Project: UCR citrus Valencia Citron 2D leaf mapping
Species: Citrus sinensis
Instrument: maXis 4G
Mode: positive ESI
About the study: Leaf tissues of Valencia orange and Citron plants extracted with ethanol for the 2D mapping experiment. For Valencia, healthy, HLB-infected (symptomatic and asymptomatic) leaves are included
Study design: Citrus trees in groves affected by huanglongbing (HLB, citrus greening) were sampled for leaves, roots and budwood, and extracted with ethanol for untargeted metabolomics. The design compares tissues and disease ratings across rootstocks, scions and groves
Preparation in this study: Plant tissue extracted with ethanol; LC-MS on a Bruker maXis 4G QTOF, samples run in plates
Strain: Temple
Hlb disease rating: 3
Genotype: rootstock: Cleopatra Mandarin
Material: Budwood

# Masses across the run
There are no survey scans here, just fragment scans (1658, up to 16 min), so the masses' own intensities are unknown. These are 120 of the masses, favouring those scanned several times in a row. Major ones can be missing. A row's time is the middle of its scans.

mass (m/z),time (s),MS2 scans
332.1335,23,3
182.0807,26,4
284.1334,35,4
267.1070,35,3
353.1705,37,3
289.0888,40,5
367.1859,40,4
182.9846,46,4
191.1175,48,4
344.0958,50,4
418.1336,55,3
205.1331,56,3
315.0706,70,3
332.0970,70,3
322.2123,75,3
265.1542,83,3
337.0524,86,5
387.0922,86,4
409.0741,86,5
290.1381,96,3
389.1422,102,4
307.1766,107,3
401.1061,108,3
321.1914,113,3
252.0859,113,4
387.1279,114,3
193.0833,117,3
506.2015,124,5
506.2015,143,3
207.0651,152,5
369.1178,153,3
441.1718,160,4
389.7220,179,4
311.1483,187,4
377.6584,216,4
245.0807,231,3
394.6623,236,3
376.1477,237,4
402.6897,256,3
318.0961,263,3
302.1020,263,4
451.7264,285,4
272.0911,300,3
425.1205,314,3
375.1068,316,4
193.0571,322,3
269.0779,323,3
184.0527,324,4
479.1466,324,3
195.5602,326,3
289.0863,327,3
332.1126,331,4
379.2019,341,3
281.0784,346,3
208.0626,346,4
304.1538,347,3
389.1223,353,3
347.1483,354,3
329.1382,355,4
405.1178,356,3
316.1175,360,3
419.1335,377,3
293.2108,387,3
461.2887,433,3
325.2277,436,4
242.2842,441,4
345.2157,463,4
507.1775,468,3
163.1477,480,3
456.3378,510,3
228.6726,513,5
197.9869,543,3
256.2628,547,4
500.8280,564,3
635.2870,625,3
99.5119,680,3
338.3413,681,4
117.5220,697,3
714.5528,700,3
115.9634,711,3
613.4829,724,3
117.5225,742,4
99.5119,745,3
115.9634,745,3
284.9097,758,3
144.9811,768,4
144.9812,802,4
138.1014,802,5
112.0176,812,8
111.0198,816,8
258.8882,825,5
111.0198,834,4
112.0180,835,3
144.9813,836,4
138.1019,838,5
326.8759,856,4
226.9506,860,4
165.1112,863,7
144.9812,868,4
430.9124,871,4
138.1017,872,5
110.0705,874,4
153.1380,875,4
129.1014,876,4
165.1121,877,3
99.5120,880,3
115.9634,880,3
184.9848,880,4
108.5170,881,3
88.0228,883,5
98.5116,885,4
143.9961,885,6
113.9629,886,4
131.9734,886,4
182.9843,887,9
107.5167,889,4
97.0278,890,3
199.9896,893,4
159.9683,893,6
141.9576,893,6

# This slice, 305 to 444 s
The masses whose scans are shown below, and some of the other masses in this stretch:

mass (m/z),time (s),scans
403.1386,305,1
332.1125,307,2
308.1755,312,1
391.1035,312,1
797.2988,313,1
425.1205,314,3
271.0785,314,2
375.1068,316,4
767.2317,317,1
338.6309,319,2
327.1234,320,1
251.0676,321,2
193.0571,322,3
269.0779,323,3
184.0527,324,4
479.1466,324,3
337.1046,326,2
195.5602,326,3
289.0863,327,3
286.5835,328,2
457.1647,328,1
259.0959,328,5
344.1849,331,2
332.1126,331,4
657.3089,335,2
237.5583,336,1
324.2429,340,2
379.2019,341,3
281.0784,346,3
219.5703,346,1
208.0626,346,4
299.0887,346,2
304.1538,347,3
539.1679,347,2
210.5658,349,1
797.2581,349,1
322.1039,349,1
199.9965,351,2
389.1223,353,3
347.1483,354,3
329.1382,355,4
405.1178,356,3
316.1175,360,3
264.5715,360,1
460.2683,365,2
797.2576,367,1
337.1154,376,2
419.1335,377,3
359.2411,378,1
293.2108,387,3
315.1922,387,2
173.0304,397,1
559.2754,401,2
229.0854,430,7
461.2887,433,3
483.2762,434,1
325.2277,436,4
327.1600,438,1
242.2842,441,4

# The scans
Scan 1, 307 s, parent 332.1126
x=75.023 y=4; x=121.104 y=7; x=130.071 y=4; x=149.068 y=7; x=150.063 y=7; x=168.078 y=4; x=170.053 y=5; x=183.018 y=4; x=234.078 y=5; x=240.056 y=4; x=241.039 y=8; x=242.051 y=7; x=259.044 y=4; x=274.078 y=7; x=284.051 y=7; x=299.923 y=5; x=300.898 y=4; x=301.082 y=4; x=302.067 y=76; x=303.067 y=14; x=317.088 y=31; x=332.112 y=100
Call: Tentative composition C17H18NO6+. Likely class: Quinolines and derivatives.
Peaks:
302.067: C15H12NO6+ (loss of C2H6)
332.112: C17H18NO6+ precursor
Possible structures for C17H17NO6 [M+H]+ (probability):
Citibrasine, COc1c(OC)c(OC)c2c(c1O)c(=O)c1cccc(O)c1n2C (0.20)
Atalafoline, COc1ccc2c(=O)c3c(O)c(OC)c(O)cc3n(C)c2c1OC (0.04)
none of these (0.76)

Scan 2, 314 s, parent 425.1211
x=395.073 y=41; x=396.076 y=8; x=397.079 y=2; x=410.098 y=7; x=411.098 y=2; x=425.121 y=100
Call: Ion C21H22NaO8+, likely [M+Na]+ of C21H22O8; structure open. This scan alone may not settle the call.
Peaks:
395.073: C19H16NaO8+ (loss of C2H6)
425.121: C21H22NaO8+ precursor

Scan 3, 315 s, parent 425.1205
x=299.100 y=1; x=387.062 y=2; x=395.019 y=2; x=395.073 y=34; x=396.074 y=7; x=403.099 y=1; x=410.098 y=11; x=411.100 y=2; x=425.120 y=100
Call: Ion C21H22NaO8+, likely [M+Na]+ of C21H22O8; structure open. This scan alone may not settle the call.
Peaks:
395.073: C19H16NaO8+ (loss of C2H6)
425.120: C21H22NaO8+ precursor

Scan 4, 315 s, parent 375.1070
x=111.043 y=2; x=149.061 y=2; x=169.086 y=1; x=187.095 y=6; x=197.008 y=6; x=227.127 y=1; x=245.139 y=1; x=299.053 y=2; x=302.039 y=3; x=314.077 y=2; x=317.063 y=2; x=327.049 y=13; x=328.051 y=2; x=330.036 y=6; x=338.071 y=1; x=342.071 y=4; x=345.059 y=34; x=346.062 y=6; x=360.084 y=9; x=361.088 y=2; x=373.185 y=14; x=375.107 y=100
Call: Tentatively Gardenin D, COc1ccc(-c2cc(=O)c3c(O)c(OC)c(OC)c(OC)c3o2)cc1O or a related isomer (C19H18O8, [M+H]+). Likely class: Flavonoids.
Peaks:
111.043: C6H7O2+
197.008: C8H5O6+ (loss of C11H14O2)
299.053: C16H11O6+ (loss of C3H8O2)
317.063: C16H13O7+ (loss of C3H6O)
327.049: C17H11O7+
345.059: C17H13O8+ (loss of C2H6)
375.107: C19H19O8+ precursor

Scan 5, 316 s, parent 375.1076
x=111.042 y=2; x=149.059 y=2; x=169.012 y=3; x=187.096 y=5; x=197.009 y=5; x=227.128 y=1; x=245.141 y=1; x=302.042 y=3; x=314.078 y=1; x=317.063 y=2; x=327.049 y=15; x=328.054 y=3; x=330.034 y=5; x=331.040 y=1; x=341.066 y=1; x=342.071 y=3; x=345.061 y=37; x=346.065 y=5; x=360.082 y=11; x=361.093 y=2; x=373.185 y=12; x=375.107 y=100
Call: Tentatively Gardenin D, COc1ccc(-c2cc(=O)c3c(O)c(OC)c(OC)c(OC)c3o2)cc1O or a related isomer (C19H18O8, [M+H]+). Likely class: Flavonoids.
Peaks:
149.059: C9H9O2+
169.012: C7H5O5+
197.009: C8H5O6+ (loss of C11H14O2)
317.063: C16H13O7+ (loss of C3H6O)
327.049: C17H11O7+
345.061: C17H13O8+ (loss of C2H6)
361.093: C18H17O8+ (loss of CH2)
375.107: C19H19O8+ precursor

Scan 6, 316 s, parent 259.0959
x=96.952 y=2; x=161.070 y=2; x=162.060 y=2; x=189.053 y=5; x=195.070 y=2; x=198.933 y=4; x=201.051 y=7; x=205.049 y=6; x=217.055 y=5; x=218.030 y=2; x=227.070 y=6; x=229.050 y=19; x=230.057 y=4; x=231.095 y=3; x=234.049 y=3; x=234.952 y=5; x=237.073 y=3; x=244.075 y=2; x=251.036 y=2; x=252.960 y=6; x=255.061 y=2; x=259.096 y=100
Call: Composition C15H15O4+; not identified further.

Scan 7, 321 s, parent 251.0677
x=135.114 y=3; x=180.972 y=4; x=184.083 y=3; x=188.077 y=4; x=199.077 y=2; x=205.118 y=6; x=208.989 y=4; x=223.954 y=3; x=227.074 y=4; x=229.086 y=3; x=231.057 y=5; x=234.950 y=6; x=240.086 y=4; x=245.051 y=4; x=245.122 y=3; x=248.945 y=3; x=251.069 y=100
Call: Composition C14H12NaO3+; not identified further. This ion alone may not settle the call.

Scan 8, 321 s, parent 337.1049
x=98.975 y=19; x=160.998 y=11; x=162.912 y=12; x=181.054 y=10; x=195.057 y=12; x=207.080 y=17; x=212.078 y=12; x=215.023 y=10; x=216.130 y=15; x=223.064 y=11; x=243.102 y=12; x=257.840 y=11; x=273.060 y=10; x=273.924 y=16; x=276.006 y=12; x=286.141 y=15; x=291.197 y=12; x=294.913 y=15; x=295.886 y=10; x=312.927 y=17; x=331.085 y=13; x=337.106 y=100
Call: Composition C18H18NaO5+; not identified further. This ion alone may not settle the call. Some main peaks are unassigned, so the spectrum may be mixed.

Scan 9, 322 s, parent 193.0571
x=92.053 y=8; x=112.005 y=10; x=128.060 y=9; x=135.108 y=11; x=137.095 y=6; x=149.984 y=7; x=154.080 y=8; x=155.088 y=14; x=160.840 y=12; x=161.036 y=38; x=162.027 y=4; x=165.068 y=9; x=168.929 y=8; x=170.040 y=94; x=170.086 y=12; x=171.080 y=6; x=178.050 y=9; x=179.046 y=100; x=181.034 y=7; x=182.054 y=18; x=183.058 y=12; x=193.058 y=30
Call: Reads as calcium adduct ion (CaC6H17O2S+).

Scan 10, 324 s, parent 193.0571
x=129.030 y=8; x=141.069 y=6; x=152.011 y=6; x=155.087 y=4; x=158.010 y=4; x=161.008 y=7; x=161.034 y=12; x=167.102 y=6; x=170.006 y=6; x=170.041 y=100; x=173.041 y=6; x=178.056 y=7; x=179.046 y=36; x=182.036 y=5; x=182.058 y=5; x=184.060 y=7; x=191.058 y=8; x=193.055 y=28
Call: Reads as calcium adduct ion (CaC6H17O2S+).

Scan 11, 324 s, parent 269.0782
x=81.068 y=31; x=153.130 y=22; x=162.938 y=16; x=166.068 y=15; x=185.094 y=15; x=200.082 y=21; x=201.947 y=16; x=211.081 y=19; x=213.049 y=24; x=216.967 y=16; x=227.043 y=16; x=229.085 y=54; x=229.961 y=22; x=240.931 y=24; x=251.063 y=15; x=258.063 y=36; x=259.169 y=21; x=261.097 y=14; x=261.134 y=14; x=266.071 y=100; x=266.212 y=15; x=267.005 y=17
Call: Tentative composition C14H14NaO4+. This scan alone may not settle the call. Some main peaks are unassigned, so the spectrum may be mixed.

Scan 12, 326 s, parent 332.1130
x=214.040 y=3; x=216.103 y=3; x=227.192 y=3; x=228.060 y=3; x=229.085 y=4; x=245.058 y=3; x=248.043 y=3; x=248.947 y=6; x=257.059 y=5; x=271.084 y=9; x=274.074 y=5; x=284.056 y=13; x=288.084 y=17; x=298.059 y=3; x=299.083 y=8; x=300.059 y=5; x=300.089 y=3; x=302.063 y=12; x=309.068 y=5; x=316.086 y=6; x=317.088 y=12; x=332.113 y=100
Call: Ion C17H18NO6+, likely [M+H]+ of C17H17NO6; structure open.
Peaks:
216.103: C13H14NO2+ (loss of C4H4O4)
229.085: C14H13O3+ (loss of C3H5NO3)
284.056: C15H10NO5+
288.084: C15H14NO5+ (loss of C2H4O)
302.063: C15H12NO6+ (loss of C2H6)
332.113: C17H18NO6+ precursor
Possible structures for C17H17NO6 [M+H]+ (probability):
Citibrasine, COc1c(OC)c(OC)c2c(c1O)c(=O)c1cccc(O)c1n2C (0.11)
Atalafoline, COc1ccc2c(=O)c3c(O)c(OC)c(O)cc3n(C)c2c1OC (0.09)
Cuspanine, COc1cc2[nH]c3c(OC)c(OC)ccc3c(=O)c2c(O)c1OC (0.05)
1,7-dihydroxy-2,3,4-trimethoxy-10-methylacridin-9-one, COc1c(OC)c(OC)c2c(c1O)c(=O)c1cc(O)ccc1n2C (0.04)
none of these (0.71)

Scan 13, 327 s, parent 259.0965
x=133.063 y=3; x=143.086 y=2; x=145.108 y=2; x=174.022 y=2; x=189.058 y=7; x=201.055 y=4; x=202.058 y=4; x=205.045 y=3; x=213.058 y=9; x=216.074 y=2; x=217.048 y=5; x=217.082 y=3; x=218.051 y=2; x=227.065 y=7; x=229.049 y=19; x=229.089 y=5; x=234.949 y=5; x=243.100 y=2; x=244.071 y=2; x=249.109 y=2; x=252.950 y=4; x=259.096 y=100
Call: Tentatively Xanthoxyletin, COc1c2c(cc3oc(=O)ccc13)OC(C)(C)C=C2 or a related isomer (C15H14O4, [M+H]+).

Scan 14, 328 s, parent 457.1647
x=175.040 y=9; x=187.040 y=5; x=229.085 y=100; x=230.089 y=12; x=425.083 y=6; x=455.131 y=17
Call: Composition C28H25O6+; not identified further. This ion alone may not settle the call.
Peaks:
175.040: C10H7O3+
187.040: C11H7O3+
229.085: C14H13O3+

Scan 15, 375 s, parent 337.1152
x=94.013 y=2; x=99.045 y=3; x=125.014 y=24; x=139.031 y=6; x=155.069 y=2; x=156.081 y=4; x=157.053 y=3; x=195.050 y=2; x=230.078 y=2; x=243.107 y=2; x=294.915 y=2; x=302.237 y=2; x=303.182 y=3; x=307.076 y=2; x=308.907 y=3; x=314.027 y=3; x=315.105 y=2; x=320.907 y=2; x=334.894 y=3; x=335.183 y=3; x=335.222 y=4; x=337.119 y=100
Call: Mass differences fit C6H12O6 to 157.053. Fragments with one fitting formula: 156.081 C11H10N+.

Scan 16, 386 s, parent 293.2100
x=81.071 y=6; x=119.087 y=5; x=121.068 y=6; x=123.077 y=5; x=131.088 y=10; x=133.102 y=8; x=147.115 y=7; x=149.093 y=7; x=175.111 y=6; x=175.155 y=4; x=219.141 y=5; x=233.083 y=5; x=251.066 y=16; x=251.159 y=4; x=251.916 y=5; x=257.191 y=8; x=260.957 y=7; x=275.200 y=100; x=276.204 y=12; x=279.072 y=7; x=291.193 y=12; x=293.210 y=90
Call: Composition C18H29O3+; not identified further.
Peaks:
81.071: C6H9+
133.102: C10H13+ (loss of C8H16O3)
147.115: C11H15+ (loss of C7H14O3)
175.111: C12H15O+ (loss of C6H14O2)
257.191: C18H25O+ (loss of 2 H2O)
275.200: C18H27O2+ (loss of H2O)
293.210: C18H29O3+ precursor

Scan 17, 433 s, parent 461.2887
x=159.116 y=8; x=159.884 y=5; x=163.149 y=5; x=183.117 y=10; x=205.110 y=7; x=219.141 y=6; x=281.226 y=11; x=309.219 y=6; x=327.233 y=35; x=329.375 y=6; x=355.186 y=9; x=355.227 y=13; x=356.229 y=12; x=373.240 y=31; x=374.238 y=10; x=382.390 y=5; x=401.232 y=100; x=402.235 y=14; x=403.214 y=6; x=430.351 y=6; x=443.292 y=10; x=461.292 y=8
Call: Tentative composition C27H41O6+.
Peaks:
159.116: C12H15+
163.149: C12H19+
183.117: C14H15+
281.226: C21H29+ (loss of C6H12O6)
309.219: C22H29O+ (loss of C5H12O5)
327.233: C22H31O2+ (loss of C5H10O4)
355.227: C23H31O3+ (loss of C4H10O3)
401.232: C24H33O5+ (loss of C3H8O)
403.214: C23H31O6+ (loss of C4H10)
461.292: C27H41O6+ precursor

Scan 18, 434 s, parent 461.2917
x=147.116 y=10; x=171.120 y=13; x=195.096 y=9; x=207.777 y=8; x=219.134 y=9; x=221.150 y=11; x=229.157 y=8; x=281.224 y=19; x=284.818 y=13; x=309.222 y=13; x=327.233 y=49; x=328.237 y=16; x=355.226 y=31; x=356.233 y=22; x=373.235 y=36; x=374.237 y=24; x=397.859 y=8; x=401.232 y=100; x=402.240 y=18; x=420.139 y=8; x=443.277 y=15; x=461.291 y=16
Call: Composition C27H41O6+; not identified further. This scan alone may not settle the call.
Peaks:
147.116: C11H15+
229.157: C16H21O+
281.224: C21H29+ (loss of C6H12O6)
309.222: C22H29O+ (loss of C5H12O5)
327.233: C22H31O2+ (loss of C5H10O4)
355.226: C23H31O3+ (loss of C4H10O3)
373.235: C23H33O4+ (loss of C4H8O2)
401.232: C24H33O5+ (loss of C3H8O)
443.277: C27H39O5+ (loss of H2O)
461.291: C27H41O6+ precursor

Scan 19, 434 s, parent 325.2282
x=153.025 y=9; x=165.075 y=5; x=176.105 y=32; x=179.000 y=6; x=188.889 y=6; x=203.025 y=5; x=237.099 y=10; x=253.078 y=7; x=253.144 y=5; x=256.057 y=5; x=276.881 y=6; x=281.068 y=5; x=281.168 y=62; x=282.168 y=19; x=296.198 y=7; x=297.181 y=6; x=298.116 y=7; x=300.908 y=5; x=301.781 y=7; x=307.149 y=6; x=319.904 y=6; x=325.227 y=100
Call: Tentative composition C21H29N2O+. This scan alone may not settle the call.

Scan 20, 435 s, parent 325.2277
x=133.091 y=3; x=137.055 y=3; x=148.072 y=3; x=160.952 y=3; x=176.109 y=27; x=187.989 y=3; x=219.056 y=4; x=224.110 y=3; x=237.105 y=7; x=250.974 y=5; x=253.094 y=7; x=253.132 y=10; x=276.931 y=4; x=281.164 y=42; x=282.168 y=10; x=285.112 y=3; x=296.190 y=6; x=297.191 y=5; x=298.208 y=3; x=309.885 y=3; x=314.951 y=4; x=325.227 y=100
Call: Tentative composition C21H29N2O+.

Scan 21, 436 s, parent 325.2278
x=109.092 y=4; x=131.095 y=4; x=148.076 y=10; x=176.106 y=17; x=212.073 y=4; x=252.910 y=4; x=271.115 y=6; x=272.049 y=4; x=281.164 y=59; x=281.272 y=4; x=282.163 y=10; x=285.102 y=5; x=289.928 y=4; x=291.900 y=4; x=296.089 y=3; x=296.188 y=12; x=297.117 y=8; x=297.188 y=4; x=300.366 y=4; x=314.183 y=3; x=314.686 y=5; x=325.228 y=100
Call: Tentative composition C21H29N2O+. Likely class: Benzene and substituted derivatives.
Peaks:
148.076: C9H10NO+ (loss of C12H19N)
176.106: C11H14NO+ (loss of C10H15N)
281.164: C18H21N2O+ (loss of C3H8)
325.228: C21H29N2O+ precursor

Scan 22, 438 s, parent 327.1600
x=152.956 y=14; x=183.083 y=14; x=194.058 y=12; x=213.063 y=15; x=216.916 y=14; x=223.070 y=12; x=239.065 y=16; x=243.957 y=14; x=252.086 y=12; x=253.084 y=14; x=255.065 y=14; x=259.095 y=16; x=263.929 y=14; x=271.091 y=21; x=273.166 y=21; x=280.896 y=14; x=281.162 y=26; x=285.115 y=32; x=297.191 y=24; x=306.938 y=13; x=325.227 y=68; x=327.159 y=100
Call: Composition C20H23O4+; not identified further. This scan alone may not settle the call. Some main peaks are unassigned, so the spectrum may be mixed.

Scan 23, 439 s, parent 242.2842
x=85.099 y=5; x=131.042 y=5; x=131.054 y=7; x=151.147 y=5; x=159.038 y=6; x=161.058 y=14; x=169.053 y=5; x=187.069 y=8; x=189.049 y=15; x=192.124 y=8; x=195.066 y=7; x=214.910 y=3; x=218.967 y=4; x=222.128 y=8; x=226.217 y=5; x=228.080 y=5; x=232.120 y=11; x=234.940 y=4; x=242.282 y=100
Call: Tentative composition C16H36N+.

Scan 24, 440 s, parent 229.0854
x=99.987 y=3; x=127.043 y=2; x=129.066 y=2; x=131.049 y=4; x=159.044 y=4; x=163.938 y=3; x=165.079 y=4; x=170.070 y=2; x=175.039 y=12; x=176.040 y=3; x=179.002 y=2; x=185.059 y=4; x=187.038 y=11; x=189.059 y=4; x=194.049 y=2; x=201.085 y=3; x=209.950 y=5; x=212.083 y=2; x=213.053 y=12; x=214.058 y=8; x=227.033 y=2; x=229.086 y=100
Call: Composition C14H13O3+; not identified further.

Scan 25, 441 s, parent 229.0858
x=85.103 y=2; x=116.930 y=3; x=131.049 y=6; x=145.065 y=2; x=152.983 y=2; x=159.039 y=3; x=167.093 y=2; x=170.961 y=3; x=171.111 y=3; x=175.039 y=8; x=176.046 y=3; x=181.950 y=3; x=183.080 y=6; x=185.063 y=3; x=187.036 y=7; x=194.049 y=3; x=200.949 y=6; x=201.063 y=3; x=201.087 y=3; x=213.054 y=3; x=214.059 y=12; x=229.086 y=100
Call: Tentative composition C14H13O3+.

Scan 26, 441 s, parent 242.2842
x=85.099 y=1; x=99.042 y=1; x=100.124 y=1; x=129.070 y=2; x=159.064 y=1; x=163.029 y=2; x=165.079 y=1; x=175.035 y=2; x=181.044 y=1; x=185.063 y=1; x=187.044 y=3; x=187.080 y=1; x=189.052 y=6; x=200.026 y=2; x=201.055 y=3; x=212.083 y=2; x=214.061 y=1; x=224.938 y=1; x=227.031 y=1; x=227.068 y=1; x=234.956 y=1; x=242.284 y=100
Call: Tentative composition C16H36N+.

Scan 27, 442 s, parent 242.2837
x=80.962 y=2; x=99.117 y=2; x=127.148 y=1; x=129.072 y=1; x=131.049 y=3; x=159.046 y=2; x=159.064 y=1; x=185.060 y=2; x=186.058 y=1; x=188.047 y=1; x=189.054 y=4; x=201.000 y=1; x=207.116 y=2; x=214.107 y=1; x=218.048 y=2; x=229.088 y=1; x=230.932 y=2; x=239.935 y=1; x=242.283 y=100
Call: Tentative composition C16H36N+.

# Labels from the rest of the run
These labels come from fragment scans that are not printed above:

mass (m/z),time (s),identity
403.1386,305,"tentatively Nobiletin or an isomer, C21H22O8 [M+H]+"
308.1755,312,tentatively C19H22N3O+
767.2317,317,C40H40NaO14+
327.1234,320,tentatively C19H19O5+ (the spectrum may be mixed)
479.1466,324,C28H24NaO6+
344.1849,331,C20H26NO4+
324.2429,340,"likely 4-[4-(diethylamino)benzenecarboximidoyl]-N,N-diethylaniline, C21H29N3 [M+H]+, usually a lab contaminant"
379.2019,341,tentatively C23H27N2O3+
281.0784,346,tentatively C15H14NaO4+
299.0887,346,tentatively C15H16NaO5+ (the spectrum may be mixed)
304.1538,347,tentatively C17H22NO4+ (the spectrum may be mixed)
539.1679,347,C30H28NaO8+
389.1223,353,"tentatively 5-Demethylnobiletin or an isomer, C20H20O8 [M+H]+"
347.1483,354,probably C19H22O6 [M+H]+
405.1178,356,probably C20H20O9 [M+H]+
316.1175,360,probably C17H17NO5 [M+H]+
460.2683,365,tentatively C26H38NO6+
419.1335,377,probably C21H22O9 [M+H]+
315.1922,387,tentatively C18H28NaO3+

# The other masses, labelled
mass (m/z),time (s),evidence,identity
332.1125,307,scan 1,tentatively C17H18NO6+
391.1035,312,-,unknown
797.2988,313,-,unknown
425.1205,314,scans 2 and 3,probably C21H22O8 [M+Na]+
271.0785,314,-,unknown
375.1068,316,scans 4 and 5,"tentatively Gardenin D or an isomer, C19H18O8 [M+H]+"
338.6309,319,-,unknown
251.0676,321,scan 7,probably C14H12NaO3+
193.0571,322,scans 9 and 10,probably a calcium adduct ion
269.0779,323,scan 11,tentatively C14H14NaO4+ (the spectrum may be mixed)
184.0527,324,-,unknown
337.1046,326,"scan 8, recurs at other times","probably C18H18NaO5+ (the spectrum may be mixed) (perhaps background, or a peak's tail)"
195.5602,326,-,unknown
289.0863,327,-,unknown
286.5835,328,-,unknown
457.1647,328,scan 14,probably C28H25O6+
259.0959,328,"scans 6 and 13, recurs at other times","tentatively Xanthoxyletin or an isomer, C15H14O4 [M+H]+ (perhaps background, or a peak's tail)"
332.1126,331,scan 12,probably C17H17NO6 [M+H]+
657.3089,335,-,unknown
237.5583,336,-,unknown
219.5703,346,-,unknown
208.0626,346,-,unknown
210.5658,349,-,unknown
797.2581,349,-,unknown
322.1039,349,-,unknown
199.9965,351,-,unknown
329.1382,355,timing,probably [M+H-H2O]+ of the molecule that gives 347.1483 (C19H22O6)
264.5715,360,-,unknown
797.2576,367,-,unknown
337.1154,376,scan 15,unknown
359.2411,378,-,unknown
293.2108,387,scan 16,C18H29O3+
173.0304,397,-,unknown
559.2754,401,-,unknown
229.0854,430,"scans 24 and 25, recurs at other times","probably C14H13O3+ (perhaps background, or a peak's tail)"
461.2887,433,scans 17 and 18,tentatively C27H41O6+
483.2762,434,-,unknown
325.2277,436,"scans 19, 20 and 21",tentatively C21H29N2O+
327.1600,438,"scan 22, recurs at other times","probably C20H23O4+ (the spectrum may be mixed) (perhaps background, or a peak's tail)"
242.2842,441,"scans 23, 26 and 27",tentatively C16H36N+

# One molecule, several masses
- At 354 s, 2 masses probably come from one molecule, C19H22O6: 347.1483 [M+H]+ and 329.1382 [M+H-H2O]+.